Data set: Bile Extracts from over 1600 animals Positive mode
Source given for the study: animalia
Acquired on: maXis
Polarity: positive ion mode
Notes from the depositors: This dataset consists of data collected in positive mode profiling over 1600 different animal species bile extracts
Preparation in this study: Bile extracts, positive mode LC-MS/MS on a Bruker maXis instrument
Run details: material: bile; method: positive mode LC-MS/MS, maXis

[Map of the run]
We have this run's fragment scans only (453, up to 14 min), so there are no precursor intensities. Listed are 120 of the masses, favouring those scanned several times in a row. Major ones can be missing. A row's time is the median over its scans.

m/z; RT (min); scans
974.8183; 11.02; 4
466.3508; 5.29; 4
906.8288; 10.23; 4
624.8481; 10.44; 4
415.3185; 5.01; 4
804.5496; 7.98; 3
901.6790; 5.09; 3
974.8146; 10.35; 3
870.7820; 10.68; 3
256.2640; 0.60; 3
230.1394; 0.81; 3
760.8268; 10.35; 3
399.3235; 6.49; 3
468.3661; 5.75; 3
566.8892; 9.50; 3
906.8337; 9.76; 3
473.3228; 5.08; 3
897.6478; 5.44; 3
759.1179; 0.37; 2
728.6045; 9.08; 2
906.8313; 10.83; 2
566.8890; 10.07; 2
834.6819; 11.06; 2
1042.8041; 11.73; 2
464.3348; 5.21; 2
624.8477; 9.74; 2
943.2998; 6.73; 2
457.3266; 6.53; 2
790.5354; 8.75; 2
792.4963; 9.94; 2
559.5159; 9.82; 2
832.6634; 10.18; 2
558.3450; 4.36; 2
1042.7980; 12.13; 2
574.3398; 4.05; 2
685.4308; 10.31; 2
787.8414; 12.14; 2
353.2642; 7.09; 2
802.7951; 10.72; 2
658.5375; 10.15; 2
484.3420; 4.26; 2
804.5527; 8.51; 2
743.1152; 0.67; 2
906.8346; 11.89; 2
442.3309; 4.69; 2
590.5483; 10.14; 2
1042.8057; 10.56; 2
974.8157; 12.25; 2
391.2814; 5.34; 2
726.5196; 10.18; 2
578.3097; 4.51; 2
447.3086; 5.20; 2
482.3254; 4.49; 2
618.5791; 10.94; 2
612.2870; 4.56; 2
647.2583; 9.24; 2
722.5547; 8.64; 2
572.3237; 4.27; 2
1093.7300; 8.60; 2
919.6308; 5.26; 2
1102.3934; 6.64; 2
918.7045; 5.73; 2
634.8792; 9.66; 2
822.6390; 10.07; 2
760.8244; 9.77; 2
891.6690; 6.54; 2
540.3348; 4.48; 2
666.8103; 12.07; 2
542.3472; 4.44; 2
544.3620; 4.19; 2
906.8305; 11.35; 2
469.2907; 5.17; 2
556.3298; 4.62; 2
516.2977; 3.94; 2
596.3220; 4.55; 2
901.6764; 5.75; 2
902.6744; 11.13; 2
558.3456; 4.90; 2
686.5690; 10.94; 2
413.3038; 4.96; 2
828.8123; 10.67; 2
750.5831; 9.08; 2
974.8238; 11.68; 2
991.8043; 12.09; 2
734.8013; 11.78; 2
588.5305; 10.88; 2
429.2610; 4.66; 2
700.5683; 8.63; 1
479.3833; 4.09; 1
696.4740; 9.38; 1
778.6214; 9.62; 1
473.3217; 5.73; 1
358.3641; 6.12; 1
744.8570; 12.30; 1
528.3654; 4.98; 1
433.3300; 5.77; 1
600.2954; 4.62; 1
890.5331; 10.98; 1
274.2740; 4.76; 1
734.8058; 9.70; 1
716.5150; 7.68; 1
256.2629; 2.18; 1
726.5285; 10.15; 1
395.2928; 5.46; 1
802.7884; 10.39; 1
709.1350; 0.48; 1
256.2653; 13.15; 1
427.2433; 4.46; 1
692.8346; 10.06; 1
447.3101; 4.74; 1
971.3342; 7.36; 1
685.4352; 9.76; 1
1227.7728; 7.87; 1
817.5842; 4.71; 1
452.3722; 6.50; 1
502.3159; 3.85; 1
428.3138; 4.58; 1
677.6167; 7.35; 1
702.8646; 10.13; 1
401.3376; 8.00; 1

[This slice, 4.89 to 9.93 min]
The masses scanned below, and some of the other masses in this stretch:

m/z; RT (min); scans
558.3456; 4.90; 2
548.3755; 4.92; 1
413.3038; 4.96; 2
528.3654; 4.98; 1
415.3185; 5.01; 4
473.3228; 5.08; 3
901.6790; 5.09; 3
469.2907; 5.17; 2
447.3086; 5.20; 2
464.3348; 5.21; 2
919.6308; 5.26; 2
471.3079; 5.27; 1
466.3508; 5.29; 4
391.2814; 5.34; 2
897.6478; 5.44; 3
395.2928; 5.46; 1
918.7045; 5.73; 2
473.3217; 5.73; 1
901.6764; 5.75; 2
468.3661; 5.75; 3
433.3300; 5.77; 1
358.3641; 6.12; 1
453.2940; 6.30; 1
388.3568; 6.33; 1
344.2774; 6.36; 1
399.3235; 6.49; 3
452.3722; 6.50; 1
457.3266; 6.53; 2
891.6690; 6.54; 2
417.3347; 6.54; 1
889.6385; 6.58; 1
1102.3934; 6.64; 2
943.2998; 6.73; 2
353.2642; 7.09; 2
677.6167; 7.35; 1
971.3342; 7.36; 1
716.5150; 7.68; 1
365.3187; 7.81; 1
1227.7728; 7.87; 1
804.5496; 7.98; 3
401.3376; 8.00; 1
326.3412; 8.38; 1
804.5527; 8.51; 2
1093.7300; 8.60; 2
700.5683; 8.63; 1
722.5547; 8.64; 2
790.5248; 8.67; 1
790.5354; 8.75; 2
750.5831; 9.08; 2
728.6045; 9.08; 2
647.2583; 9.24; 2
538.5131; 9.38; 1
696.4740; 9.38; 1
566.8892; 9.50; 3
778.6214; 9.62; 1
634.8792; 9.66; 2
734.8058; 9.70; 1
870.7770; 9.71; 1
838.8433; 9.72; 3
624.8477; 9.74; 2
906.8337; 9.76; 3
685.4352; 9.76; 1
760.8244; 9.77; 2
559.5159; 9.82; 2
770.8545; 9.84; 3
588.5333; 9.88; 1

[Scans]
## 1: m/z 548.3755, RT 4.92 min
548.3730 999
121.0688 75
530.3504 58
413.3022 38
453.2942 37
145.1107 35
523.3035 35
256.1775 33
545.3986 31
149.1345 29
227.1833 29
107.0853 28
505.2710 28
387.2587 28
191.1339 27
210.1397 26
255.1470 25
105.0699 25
Composition C28H54NO9+; not identified further. This scan alone may not settle the call.

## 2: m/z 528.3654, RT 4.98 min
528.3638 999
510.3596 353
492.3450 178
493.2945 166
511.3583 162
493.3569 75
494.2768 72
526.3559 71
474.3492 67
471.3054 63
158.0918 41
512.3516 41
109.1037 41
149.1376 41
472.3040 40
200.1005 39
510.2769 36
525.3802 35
Ion C32H50NO5+, likely [M+H]+ of C32H49NO5; structure open. (p = 0.92). Class: Steroids and steroid derivatives. This scan alone may not settle the call.
Candidates for C32H49NO5 [M+H]+, with the chance of each:
- 5% COc1ccc(CNC(=O)CCC(C)C2CCC3C4C(O)CC5CC(O)CCC5(C)C4CC(O)C23C)cc1
- 5% Cholyl Tyramine, CC(CCC(=O)NCCc1ccc(O)cc1)C1CCC2C3C(O)CC4CC(O)CCC4(C)C3CC(O)C12C (in silico)
- 4% COc1ccccc1CNC(=O)CCC(C)C1CCC2C3C(O)CC4CC(O)CCC4(C)C3CC(O)C12C
- 86% not listed
Peak assignments:
- 471.3054 C29H43O5+
- 472.3040 C28H42NO5+
- 492.3450 C32H46NO3+
- 510.3596 C32H48NO4+
- 528.3638 precursor

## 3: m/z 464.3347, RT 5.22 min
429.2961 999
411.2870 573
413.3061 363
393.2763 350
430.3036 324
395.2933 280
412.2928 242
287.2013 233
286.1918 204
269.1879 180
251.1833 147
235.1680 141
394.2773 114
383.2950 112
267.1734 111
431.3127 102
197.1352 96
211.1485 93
Ion formula probably C27H46NO5+. (p = 0.80). Class: Steroids and steroid derivatives.
Peak assignments:
- 211.1485 C16H19+
- 235.1680 C15H23O2+
- 251.1833 C12H27O5+
- 287.2013 C19H27O2+
- 383.2950 C26H39O2+
- 393.2763 C27H37O2+
- 411.2870 C27H39O3+
- 429.2961 C27H41O4+

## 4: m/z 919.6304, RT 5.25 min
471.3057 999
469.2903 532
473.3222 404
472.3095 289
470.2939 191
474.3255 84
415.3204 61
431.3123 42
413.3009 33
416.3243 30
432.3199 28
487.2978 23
Ion formula probably C54H88NaO10+. This scan alone may not settle the call. (p = 0.90).
Candidates for C27H44O5 [2M+Na]+, with the chance of each:
- 18% CC(=CCCC(C)C1CCC2C3C(O)CC4CC(O)CCC4(C)C3CC(O)C12C)C(=O)O
- 82% not listed

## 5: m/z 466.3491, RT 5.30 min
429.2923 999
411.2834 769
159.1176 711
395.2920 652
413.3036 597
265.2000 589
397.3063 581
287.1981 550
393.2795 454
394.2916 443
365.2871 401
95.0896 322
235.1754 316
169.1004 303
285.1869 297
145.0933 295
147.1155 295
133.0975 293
Composition C27H48NO5+; not identified further. This scan alone may not settle the call.

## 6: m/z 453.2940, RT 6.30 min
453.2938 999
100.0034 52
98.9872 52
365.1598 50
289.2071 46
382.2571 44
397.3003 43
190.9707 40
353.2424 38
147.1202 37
Ion formula probably C27H42NaO4+. This ion alone may not settle the call.

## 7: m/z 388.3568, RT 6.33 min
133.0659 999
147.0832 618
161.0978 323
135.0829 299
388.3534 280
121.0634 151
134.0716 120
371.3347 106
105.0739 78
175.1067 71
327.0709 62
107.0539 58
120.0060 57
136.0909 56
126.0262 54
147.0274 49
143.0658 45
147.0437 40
Composition C26H46NO+; not identified further.

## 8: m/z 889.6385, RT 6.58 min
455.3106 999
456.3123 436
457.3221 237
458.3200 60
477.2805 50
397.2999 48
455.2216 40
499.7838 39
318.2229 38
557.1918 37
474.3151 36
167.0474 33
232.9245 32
Ion formula probably C54H88NaO8+. The selected precursor is its M+2 isotope peak. (p = 0.67)

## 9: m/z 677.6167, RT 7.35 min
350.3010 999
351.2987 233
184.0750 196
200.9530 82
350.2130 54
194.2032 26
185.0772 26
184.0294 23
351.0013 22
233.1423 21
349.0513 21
Ion formula probably C40H82N2NaO4+. (p = 0.61).
Peak assignments:
- 350.3010 C20H41NNaO2+

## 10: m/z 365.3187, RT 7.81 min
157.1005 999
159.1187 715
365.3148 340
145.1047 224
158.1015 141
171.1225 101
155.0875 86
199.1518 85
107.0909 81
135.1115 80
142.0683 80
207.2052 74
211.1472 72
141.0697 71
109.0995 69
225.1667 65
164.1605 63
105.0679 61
Ion formula probably C27H41+.

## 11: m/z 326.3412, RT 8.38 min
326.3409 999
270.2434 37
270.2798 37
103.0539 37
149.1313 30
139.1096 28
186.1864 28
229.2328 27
Ion formula probably C21H44NO+. This scan alone may not settle the call.

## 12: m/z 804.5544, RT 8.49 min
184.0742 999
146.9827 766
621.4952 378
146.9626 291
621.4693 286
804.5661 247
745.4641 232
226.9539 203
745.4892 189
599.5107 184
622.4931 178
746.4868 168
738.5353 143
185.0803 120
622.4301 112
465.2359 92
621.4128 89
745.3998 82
Ion C46H79NO8P+, likely [M+H-H2O]+ of C46H80NO9P; structure open.

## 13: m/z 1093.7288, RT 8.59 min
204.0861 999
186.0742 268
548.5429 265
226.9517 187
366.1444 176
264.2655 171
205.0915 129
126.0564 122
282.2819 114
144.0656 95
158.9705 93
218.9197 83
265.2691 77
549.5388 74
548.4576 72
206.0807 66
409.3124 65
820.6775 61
Tentatively GA2 d18:1/18:0, CCCCCCCCCCCCCC=CC(O)C(COC1OC(CO)C(OC2OC(CO)C(OC3OC(CO)C(O)C(O)C3NC(C)=O)C(O)C2O)C(O)C1O)NC(=O)CCCCCCCCCCCCCCCCC or a related isomer (C56H104N2O18, [M+H]+). (p = 0.50). Class: Sphingolipids.
Candidates for C56H104N2O18 [M+H]+, with the chance of each:
- 39% GA2 d18:1/18:0, CCCCCCCCCCCCCC=CC(O)C(COC1OC(CO)C(OC2OC(CO)C(OC3OC(CO)C(O)C(O)C3NC(C)=O)C(O)C2O)C(O)C1O)NC(=O)CCCCCCCCCCCCCCCCC
- 13% GA2 d18:0/18:1, CCCCCCCCC=CCCCCCCCC(=O)NC(COC1OC(CO)C(OC2OC(CO)C(OC3OC(CO)C(O)C(O)C3NC(C)=O)C(O)C2O)C(O)C1O)C(O)CCCCCCCCCCCCCCC
- 4% CCCCCCCCCCCCCC=CC(O)C(COC1OC(CO)C(OC2OC(CO)C(O)C(OC3OC(CO)C(O)C(O)C3NC(C)=O)C2O)C(O)C1O)NC(=O)CCCCCCCCCCCCCCCCC
- 44% not listed
Peak assignments:
- 144.0656 C6H10NO3+
- 186.0742 C8H12NO4+
- 204.0861 C8H14NO5+
- 206.0807 C11H12NO3+
- 820.6775 C53H90NO5+

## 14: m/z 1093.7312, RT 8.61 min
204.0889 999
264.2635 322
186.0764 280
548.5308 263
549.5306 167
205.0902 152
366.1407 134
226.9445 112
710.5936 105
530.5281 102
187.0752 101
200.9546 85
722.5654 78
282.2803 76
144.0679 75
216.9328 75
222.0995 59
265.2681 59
Tentatively CCCCCCCCCCCCCC=CC(O)C(COC1OC(CO)C(OC2OC(CO)C(O)C(OC3OC(CO)C(O)C(O)C3NC(C)=O)C2O)C(O)C1O)NC(=O)CCCCCCCCCCCCCCCCC or a related isomer (C56H104N2O18, [M+H]+). (p = 0.50). Class: Sphingolipids.
Peak assignments:
- 186.0764 C8H12NO4+
- 187.0752 C12H11O2+
- 282.2803 C18H36NO+
- 366.1407 C14H24NO10+
- 710.5936 C42H80NO7+

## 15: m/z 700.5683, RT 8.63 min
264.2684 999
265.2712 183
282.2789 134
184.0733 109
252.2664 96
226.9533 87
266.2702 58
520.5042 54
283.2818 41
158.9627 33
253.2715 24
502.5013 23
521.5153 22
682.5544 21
Fragments are those of a hexosylceramide. Mass fits HexCer 18:1;O2/16:0, C40H77NO8, as [M+H]+. Double-bond positions are not determined.
Peak assignments:
- 252.2664 C17H34N+
- 264.2684 C18H34N+
- 282.2789 C18H36NO+
- 520.5042 C34H66NO2+

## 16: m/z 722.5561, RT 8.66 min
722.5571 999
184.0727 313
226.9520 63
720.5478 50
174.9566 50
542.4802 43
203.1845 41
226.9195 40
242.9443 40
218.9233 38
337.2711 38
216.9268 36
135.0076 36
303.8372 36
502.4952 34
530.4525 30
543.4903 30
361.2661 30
Elutes with scan 15, and together they fit one molecule, C40H77NO8, as [M+H]+ there and [M+Na]+ here. Without that clue: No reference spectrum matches. Ranked ion formulas (unconfirmed): C39H82NO6P2+ 0.13.

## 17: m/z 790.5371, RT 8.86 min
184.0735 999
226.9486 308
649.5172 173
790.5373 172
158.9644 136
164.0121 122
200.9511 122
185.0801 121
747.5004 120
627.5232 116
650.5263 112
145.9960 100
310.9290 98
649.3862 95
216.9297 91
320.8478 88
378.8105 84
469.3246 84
Ion formula probably C45H77NO8P+. (p = 0.77).
Peak assignments:
- 184.0735 C5H15NO4P+
- 185.0801 C9H13O4+
- 649.3862 C36H58O8P+
- 649.5172 C43H69O4+
- 650.5263 C39H73NO4P+
- 747.5004 C43H72O8P+
- 790.5373 precursor

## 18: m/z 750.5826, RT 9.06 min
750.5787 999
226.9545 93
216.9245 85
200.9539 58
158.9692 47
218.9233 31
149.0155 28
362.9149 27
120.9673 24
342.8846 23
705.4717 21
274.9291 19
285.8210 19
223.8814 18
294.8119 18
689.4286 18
Ion formula probably C44H80NO8+. This scan alone may not settle the call.

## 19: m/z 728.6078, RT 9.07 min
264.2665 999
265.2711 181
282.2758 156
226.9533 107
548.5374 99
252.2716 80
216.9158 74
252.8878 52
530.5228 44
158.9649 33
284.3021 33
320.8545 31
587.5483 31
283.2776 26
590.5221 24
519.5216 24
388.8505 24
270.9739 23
Probably HexCer 36:1;O2, C42H81NO8, as [M+H]+. This scan alone may not settle the call. (p = 0.71).
Peak assignments:
- 264.2665 C18H34N+
- 548.5374 C36H70NO2+

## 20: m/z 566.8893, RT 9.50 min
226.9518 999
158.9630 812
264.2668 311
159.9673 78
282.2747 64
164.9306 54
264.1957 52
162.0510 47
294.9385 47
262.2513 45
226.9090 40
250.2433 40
Reads as salt cluster ion. (p = 0.80)

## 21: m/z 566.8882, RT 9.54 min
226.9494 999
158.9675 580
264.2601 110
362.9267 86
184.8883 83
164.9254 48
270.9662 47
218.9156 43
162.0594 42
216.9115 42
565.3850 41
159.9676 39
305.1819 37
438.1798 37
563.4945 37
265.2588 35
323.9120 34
Reads as salt cluster ion. (p = 0.80)

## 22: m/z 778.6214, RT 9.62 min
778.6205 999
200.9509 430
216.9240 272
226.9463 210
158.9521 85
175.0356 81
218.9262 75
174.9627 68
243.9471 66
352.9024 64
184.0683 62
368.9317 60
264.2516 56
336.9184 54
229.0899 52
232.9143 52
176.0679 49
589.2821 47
Ion formula probably C46H84NO8+. This scan alone may not settle the call.

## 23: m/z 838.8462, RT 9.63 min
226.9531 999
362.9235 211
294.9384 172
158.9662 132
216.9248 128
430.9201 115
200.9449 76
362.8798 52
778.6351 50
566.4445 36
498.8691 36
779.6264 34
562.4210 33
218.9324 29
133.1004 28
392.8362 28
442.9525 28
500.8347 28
Likely salt cluster ion: C12H8O20F6Na11+. (p = 0.89)

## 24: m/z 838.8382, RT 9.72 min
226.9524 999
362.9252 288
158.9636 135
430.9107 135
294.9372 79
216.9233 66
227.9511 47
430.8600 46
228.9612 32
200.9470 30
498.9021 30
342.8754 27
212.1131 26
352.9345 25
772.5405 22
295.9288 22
Reads as salt cluster ion. (p = 0.89)

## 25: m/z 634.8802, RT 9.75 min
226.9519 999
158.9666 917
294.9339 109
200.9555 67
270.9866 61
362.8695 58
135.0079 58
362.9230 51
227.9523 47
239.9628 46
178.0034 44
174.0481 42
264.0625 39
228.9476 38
Reads as salt cluster ion. (p = 0.80)

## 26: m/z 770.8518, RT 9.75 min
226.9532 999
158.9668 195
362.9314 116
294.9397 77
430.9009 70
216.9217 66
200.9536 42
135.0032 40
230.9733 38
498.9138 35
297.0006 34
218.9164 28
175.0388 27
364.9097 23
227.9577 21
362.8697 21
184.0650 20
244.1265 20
Reads as salt cluster ion. (p = 0.90)

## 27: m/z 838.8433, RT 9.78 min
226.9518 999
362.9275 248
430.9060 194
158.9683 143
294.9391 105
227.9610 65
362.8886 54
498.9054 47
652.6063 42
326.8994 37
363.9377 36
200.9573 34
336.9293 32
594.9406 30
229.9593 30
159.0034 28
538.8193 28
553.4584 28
Reads as salt cluster ion. (p = 0.89)

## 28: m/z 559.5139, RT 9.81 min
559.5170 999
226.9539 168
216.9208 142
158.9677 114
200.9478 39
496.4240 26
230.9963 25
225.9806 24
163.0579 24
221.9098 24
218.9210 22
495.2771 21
Reads as inorganic or metal-containing ion. (p = 0.80)

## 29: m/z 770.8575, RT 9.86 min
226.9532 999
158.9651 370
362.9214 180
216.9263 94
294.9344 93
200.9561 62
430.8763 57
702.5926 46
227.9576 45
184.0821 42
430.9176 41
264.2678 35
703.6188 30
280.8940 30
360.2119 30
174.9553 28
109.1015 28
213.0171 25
Likely salt cluster ion: C11H7O18F6Na10+. This scan alone may not settle the call. (p = 0.88)

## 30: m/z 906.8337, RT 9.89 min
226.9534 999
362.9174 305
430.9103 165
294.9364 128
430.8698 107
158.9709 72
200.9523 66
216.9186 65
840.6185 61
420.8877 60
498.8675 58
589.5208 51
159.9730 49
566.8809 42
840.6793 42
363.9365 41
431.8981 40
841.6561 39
Likely salt cluster ion: C13H9O22F6Na12+. This scan alone may not settle the call. (p = 0.79)

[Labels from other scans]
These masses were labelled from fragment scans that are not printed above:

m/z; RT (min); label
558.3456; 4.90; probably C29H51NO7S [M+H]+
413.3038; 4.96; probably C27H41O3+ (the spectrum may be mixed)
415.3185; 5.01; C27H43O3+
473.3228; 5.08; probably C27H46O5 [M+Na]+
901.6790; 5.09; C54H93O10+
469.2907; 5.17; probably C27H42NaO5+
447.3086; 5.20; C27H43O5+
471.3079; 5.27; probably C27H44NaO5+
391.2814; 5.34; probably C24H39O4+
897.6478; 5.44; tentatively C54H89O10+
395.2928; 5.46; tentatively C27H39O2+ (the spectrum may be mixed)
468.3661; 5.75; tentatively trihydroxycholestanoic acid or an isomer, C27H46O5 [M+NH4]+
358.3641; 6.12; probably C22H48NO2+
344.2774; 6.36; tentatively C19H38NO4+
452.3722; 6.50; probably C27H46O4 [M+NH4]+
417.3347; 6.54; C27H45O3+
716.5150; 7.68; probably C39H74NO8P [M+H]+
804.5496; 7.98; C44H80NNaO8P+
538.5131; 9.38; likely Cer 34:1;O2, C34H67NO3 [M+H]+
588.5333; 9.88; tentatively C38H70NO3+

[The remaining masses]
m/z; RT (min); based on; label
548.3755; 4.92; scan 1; probably C28H54NO9+
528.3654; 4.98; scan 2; probably C32H49NO5 [M+H]+
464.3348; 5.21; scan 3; tentatively C27H46NO5+
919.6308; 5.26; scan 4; tentatively C54H88NaO10+
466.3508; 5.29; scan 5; probably C27H48NO5+
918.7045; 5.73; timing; probably [2M+NH4]+ of the molecule that gives 468.3661 (tentatively trihydroxycholestanoic acid or an isomer)
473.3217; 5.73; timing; probably [M+Na]+ of the molecule that gives 468.3661 (tentatively trihydroxycholestanoic acid or an isomer)
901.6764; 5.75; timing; probably [2M+H]+ of the molecule that gives 468.3661 (tentatively trihydroxycholestanoic acid or an isomer)
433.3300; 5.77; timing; probably [M+H-H2O]+ of the molecule that gives 468.3661 (tentatively trihydroxycholestanoic acid or an isomer)
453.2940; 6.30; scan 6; tentatively C27H42NaO4+
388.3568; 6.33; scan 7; probably C26H46NO+
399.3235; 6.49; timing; probably [M+H-2H2O]+ of the molecule that gives 452.3722 (C27H46O4)
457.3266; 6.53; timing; probably [M+Na]+ of the molecule that gives 452.3722 (C27H46O4)
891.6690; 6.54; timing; probably [2M+Na]+ of the molecule that gives 452.3722 (C27H46O4)
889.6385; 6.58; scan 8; perhaps an isotope peak of C54H88NaO8+
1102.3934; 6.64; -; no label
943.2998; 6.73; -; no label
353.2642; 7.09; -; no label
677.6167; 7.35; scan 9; tentatively C40H82N2NaO4+
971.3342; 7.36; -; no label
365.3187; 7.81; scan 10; tentatively C27H41+
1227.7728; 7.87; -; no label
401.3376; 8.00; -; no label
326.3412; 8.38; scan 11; tentatively C21H44NO+
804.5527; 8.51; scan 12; probably C46H80NO9P [M+H-H2O]+
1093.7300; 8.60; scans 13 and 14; tentatively GA2 d18:1/18:0 or an isomer, C56H104N2O18 [M+H]+
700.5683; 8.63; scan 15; HexCer 18:1;O2/16:0, C40H77NO8 [M+H]+
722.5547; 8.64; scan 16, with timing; probably [M+Na]+ of the molecule that gives 700.5683 (HexCer 18:1;O2/16:0)
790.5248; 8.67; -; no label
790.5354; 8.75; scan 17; tentatively C45H77NO8P+
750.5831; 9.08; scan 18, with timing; tentatively C44H80NO8+, though it may just be [M+Na]+ of the molecule that gives 728.6045 (likely HexCer 36:1;O2)
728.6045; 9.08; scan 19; likely HexCer 36:1;O2, C42H81NO8 [M+H]+
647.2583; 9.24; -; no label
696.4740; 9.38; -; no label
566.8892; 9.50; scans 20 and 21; probably a salt cluster ion
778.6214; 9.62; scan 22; tentatively C46H84NO8+
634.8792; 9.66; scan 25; probably a salt cluster ion
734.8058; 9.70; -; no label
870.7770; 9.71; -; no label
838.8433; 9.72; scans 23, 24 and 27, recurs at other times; probably a salt cluster ion (perhaps background, or a peak's tail)
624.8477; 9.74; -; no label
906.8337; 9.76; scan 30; probably a salt cluster ion
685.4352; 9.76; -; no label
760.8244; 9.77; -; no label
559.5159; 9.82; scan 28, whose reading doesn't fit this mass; no label
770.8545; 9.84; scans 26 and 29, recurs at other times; probably a salt cluster ion (perhaps background, or a peak's tail)

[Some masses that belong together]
- At 5.75 min, 5 masses probably come from one molecule, tentatively trihydroxycholestanoic acid or an isomer (C27H46O5): 468.3661 [M+NH4]+, 473.3217 [M+Na]+, 433.3300 [M+H-H2O]+, 901.6764 [2M+H]+ and 918.7045 [2M+NH4]+.
- At 6.50 min, 4 masses probably come from one molecule, C27H46O4: 452.3722 [M+NH4]+, 457.3266 [M+Na]+, 399.3235 [M+H-2H2O]+ and 891.6690 [2M+Na]+.
- At 8.63 min, 2 masses probably come from one molecule, HexCer 18:1;O2/16:0 (C40H77NO8): 700.5683 [M+H]+ and 722.5547 [M+Na]+.